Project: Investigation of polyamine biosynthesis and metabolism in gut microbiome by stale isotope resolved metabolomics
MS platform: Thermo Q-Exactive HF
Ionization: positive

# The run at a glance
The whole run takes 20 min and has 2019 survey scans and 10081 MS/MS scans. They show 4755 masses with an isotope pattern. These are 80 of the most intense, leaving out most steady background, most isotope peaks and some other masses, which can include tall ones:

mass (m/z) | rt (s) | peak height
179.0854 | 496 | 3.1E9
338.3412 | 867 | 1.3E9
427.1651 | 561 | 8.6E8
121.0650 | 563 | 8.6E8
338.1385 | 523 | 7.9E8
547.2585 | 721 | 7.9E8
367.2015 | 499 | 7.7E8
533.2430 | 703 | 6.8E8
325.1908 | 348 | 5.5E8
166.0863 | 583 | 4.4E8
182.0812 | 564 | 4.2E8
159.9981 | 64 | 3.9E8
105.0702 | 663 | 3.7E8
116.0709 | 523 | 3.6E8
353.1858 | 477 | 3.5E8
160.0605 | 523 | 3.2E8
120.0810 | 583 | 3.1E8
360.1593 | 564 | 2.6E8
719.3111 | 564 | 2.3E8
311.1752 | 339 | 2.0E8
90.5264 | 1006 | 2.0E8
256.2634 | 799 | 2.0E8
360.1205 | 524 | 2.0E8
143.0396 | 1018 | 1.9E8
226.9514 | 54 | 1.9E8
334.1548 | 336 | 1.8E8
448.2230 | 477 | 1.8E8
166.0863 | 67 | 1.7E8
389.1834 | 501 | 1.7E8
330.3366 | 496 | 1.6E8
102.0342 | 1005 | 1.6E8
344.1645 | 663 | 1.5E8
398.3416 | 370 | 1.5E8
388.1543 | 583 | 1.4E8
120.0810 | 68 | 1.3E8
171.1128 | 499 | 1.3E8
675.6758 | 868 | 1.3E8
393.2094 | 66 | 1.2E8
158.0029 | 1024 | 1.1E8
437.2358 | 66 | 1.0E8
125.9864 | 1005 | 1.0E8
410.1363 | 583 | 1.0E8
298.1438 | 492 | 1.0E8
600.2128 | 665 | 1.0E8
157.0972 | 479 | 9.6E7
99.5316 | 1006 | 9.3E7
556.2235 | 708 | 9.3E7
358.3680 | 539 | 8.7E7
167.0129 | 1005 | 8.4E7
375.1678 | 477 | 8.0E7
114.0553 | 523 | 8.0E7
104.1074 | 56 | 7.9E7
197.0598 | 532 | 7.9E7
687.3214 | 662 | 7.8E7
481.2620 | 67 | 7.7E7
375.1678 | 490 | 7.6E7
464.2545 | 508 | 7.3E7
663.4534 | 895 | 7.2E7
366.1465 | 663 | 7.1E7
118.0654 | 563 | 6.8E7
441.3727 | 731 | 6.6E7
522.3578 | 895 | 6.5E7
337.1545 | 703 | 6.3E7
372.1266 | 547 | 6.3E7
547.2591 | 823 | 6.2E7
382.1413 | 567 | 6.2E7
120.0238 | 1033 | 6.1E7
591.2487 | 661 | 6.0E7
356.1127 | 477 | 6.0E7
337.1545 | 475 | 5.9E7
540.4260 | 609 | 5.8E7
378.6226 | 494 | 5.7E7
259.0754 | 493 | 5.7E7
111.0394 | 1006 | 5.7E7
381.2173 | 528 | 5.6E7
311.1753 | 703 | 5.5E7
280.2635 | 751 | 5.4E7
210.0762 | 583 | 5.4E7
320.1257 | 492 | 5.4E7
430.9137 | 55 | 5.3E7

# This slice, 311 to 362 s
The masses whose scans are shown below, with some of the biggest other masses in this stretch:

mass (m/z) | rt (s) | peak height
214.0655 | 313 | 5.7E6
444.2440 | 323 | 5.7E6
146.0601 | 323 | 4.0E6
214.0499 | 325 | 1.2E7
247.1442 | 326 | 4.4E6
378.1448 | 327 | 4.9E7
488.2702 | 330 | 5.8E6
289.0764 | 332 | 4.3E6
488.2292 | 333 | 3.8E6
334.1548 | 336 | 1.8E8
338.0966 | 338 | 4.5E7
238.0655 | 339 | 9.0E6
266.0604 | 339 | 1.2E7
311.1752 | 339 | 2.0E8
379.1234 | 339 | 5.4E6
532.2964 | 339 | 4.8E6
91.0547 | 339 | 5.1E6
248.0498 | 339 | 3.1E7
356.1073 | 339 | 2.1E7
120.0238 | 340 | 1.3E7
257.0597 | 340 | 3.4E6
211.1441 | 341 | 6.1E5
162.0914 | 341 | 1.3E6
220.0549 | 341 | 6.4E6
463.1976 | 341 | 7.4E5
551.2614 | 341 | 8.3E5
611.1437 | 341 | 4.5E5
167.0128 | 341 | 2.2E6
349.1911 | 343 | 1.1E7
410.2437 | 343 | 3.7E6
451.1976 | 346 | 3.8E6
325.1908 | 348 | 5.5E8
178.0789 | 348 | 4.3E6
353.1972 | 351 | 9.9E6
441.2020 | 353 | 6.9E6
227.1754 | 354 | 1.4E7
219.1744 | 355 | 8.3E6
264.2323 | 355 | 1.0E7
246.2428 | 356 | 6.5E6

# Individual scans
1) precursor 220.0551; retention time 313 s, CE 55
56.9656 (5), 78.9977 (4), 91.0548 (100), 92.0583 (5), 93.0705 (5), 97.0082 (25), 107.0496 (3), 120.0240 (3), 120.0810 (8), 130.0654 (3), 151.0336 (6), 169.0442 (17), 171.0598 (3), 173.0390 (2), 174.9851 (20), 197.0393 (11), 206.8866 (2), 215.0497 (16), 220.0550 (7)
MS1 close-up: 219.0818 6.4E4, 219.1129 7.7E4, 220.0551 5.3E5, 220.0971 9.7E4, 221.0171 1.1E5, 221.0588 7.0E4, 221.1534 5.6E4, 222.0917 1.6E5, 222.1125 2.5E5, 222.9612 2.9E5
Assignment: By mass alone: 120.0810 C8H10N+, 91.0548 C7H7+. Possible markers: 91.0548 (benzyl or tropylium).

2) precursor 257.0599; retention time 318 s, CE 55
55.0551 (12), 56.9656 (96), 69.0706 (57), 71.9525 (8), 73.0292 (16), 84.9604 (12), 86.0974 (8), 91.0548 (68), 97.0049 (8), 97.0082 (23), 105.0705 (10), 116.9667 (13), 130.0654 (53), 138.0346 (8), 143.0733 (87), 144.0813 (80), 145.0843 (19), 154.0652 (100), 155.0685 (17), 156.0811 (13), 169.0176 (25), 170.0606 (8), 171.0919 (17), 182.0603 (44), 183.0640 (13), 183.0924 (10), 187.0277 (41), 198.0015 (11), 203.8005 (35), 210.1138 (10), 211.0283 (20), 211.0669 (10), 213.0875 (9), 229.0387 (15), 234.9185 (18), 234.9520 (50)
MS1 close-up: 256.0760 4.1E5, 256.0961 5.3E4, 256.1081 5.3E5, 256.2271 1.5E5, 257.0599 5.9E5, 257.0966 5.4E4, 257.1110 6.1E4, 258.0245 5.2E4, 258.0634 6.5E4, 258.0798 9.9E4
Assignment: By mass alone: 130.0654 C9H8N+, 105.0705 C8H9+, 91.0548 C7H7+, 69.0706 C5H9+. Possible markers: 130.0654 (indole methylene), 91.0548 (benzyl or tropylium).

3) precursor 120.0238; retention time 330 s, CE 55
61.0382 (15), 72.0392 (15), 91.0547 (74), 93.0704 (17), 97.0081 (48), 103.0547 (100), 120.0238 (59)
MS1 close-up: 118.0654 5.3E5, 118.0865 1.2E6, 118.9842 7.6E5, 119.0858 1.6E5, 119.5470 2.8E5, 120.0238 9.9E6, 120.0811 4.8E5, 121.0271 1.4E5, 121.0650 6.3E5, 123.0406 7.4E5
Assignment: No confident match or formula.

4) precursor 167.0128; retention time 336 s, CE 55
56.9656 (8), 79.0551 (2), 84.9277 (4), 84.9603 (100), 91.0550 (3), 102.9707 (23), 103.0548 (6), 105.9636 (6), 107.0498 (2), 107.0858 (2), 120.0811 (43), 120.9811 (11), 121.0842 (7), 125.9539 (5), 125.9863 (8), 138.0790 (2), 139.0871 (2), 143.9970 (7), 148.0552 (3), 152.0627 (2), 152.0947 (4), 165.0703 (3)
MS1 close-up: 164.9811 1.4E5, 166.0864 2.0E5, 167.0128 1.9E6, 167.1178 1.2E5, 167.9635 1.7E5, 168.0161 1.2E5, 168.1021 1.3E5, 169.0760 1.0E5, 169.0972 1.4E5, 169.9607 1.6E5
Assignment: Unknown.

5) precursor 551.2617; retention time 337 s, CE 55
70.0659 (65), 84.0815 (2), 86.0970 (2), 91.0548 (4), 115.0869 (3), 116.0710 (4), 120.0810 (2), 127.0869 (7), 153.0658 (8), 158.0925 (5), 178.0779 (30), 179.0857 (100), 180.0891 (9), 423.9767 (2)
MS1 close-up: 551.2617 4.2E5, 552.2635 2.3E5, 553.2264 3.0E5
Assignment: Best ion formula, uncertain: C28H35N6O6+.
Peak formulas, by exact mass:
  m/z 179.0857 C14H11+
  m/z 178.0779 C14H10+•
  m/z 158.0925 C6H12N3O2+
  m/z 153.0658 C7H9N2O2+
  m/z 127.0869 C6H11N2O+
  m/z 116.0710 C5H10NO2+
  m/z 91.0548 C7H7+
  m/z 70.0659 C4H8N+

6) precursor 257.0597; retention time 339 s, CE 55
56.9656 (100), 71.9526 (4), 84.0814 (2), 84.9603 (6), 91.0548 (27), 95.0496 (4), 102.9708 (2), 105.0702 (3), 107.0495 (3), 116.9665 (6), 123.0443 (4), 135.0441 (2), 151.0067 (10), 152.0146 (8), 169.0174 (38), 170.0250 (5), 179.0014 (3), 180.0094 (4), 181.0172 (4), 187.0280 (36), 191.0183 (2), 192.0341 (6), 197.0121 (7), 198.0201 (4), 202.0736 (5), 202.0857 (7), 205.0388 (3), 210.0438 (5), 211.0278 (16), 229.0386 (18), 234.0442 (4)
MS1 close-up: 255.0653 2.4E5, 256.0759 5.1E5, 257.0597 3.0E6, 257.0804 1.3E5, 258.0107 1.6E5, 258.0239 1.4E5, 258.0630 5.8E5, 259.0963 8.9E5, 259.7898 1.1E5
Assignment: Likely calcium adduct ion: CaC12H13N2O2+.

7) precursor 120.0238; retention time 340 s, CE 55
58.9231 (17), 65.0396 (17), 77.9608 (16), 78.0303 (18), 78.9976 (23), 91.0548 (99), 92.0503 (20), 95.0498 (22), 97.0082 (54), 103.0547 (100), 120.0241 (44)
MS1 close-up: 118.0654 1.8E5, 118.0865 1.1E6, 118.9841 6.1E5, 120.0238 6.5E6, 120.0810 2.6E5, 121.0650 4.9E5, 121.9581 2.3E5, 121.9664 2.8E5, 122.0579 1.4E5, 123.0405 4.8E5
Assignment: Not annotated.

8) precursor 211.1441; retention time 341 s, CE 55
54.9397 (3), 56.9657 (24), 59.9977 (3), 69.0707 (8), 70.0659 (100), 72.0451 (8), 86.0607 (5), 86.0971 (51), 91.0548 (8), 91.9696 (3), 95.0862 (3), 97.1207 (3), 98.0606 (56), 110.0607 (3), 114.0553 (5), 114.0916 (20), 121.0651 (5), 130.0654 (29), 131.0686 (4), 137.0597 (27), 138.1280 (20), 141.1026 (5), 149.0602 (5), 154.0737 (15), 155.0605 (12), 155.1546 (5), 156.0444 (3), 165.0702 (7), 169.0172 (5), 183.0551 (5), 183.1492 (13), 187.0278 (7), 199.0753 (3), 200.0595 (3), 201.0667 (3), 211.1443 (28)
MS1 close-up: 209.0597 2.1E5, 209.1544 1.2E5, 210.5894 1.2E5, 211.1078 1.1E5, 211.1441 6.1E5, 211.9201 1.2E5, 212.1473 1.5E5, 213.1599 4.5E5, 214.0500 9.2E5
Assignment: [M+H]+ of C11H18N2O2. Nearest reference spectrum Cyclo(proline-leucine), C1CC2C(=O)NC(CC(C)C)C(=O)N2C1; the fit is partial, so an isomer is as likely. Belongs to Carboxylic acids and derivatives.
Peak formulas, by exact mass:
  m/z 211.1443 C11H19N2O2+ precursor
  m/z 183.1492 C10H19N2O+ (loss of CO)
  m/z 155.1546 C9H19N2+ (loss of C2O2)
  m/z 154.0737 C7H10N2O2+•
  m/z 138.1280 C9H16N+ (loss of C2H3NO2)
  m/z 114.0916 C6H12NO+ (loss of C5H7NO)
  m/z 98.0606 C5H8NO+ (loss of C6H11NO)
  m/z 86.0971 C5H12N+ (loss of C6H7NO2)
  m/z 72.0451 C3H6NO+ (loss of C8H13NO)
  m/z 70.0659 C4H8N+ (loss of C7H11NO2)

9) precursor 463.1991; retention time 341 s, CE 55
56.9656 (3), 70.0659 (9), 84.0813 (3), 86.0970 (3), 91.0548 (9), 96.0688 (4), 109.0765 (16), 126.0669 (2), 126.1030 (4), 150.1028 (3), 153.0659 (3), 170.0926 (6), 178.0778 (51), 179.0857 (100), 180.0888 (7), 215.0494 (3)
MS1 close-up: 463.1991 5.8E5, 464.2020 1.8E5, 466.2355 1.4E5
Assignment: By mass alone: 170.0926 C7H12N3O2+, 109.0765 C6H9N2+, 91.0548 C7H7+, 70.0659 C4H8N+.

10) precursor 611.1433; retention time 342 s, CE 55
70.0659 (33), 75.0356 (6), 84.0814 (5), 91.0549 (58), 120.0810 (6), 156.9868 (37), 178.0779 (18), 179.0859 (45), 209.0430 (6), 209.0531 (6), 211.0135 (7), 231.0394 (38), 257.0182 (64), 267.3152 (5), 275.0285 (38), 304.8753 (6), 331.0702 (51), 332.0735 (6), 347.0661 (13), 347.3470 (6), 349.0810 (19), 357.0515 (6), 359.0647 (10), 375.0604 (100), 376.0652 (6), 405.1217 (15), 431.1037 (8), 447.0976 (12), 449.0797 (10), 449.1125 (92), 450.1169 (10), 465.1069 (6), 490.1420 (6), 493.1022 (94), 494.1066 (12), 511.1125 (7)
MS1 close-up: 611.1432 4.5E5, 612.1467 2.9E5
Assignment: By mass alone: 120.0810 C8H10N+, 91.0549 C7H7+, 84.0814 C5H10N+. Possible markers: 91.0549 (benzyl or tropylium).

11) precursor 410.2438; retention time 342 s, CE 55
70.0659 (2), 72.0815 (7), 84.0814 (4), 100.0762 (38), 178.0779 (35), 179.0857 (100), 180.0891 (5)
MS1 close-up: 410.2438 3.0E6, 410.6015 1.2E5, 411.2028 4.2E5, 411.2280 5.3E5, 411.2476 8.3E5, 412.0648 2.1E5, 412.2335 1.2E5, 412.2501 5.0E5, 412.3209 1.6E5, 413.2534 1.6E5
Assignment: Best ion formula, uncertain: C24H32N3O3+. Likely class: Fluorenes.
Peak formulas, by exact mass:
  m/z 179.0857 C14H11+
  m/z 178.0779 C14H10+•
  m/z 100.0762 C5H10NO+
  m/z 72.0815 C4H10N+

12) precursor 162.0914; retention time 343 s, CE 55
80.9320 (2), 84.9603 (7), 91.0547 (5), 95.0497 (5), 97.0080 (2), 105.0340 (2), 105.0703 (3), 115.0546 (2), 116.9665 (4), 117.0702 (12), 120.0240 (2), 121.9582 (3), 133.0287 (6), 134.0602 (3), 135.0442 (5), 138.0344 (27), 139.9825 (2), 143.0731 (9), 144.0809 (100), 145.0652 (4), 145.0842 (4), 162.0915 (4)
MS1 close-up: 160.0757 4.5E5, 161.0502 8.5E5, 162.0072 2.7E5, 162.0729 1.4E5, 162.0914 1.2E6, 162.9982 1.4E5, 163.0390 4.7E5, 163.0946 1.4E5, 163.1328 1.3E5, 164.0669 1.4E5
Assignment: Likely formula C10H11NO ([M+H]+, ion C10H12NO+).
Structure candidates for C10H11NO [M+H]+, most likely first:
  Indole-3-ethanol, OCCc1c[nH]c2ccccc12 10%
  Dereplicator Identification - Pediculine, CC1C=C(CO)c2ccncc21 6%
  other 84%
Peak formulas, by exact mass:
  m/z 162.0915 C10H12NO+ precursor
  m/z 144.0809 C10H10N+ (loss of H2O)
  m/z 117.0702 C9H9+ (loss of CH3NO)
  m/z 95.0497 C6H7O+ (loss of C4H5N)
  m/z 91.0547 C7H7+ (loss of C3H5NO)

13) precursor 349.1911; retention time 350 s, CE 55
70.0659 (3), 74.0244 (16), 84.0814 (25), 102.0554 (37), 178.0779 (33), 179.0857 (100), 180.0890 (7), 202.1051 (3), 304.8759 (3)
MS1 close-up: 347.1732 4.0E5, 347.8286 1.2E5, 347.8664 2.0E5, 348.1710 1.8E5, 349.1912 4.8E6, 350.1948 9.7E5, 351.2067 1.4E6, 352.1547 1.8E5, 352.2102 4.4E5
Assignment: Best ion formula, uncertain: C22H25N2O2+. Another ion of the same compound would help confirm this.
Peak formulas, by exact mass:
  m/z 179.0857 C14H11+ (loss of C8H14N2O2)
  m/z 178.0779 C14H10+•
  m/z 102.0554 C4H8NO2+
  m/z 84.0814 C5H10N+
  m/z 74.0244 C2H4NO2+

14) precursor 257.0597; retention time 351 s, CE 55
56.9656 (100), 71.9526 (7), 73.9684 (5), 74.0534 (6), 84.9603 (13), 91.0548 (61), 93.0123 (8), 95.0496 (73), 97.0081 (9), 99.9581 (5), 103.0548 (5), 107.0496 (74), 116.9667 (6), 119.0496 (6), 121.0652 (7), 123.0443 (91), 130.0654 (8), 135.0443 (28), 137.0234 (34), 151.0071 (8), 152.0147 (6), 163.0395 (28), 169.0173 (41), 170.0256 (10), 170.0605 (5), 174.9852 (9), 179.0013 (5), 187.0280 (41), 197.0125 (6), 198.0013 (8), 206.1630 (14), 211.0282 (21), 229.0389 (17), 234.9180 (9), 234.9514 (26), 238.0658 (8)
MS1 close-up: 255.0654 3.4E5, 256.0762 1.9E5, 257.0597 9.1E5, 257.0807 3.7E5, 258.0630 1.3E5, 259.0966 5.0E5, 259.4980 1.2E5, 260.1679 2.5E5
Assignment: By mass alone: 137.0234 C7H5O3+, 130.0654 C9H8N+, 123.0443 C7H7O2+, 121.0652 C8H9O+, 107.0496 C7H7O+, 103.0548 C8H7+, 95.0496 C6H7O+, 91.0548 C7H7+. Possible markers: 91.0548 (benzyl or tropylium).

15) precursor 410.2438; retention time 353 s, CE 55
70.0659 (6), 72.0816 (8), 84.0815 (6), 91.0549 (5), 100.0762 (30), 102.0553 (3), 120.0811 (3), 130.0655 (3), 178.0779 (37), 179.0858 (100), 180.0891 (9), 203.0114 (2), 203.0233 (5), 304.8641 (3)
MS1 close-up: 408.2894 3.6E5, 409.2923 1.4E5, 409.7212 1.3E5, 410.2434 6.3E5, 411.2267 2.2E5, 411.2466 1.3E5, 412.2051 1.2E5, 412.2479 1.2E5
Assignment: Best ion formula, uncertain: C24H32N3O3+. Likely class: Fluorenes.
Peak formulas, by exact mass:
  m/z 179.0858 C14H11+
  m/z 178.0779 C14H10+•
  m/z 100.0762 C5H10NO+
  m/z 91.0549 C7H7+
  m/z 84.0815 C5H10N+
  m/z 72.0816 C4H10N+
  m/z 70.0659 C4H8N+

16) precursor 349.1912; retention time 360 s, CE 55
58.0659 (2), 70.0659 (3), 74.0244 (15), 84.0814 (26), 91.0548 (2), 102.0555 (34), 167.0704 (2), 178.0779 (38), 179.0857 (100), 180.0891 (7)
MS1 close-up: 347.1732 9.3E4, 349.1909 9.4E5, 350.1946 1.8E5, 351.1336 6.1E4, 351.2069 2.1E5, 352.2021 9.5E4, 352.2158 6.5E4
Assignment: C22H25N2O2+ fits the precursor's mass; [M+H]+ of C22H24N2O2. Structure not assigned.
Peak formulas, by exact mass:
  m/z 179.0857 C14H11+ (loss of C8H14N2O2)
  m/z 178.0779 C14H10+•
  m/z 102.0555 C4H8NO2+
  m/z 84.0814 C5H10N+
  m/z 74.0244 C2H4NO2+

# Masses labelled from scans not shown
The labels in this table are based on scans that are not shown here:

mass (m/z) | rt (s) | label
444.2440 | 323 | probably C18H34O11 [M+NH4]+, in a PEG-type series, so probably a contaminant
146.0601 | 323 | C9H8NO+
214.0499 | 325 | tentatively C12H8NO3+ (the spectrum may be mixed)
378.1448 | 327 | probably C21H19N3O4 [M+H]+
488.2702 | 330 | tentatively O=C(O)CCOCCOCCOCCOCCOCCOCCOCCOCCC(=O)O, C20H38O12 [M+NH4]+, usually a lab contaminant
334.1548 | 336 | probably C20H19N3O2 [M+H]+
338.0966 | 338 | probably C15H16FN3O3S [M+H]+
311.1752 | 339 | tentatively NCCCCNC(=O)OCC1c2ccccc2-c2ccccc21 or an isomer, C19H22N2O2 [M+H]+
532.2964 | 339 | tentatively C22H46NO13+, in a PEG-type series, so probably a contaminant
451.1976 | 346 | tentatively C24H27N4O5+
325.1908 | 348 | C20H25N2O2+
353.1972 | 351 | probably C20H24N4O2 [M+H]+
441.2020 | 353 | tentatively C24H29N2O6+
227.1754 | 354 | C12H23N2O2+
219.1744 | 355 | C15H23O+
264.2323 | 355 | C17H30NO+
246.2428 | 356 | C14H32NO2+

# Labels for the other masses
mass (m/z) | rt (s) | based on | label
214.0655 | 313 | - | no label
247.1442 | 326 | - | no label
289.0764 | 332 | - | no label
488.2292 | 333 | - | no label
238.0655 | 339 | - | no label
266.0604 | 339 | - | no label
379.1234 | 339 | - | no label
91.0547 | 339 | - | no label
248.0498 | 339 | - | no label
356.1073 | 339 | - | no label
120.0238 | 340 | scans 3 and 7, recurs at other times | no label (perhaps background, or a peak's tail)
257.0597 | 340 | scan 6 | probably a calcium adduct ion
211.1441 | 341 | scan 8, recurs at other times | tentatively Cyclo(proline-leucine) or an isomer, C11H18N2O2 [M+H]+ (perhaps background, or a peak's tail)
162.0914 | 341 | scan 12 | probably C10H11NO [M+H]+
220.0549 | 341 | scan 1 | no label
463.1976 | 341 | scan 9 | no label
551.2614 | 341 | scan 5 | tentatively C28H35N6O6+
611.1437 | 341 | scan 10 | no label
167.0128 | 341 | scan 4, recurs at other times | no label (perhaps background, or a peak's tail)
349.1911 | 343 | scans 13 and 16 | probably C22H24N2O2 [M+H]+
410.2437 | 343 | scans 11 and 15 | tentatively C24H32N3O3+
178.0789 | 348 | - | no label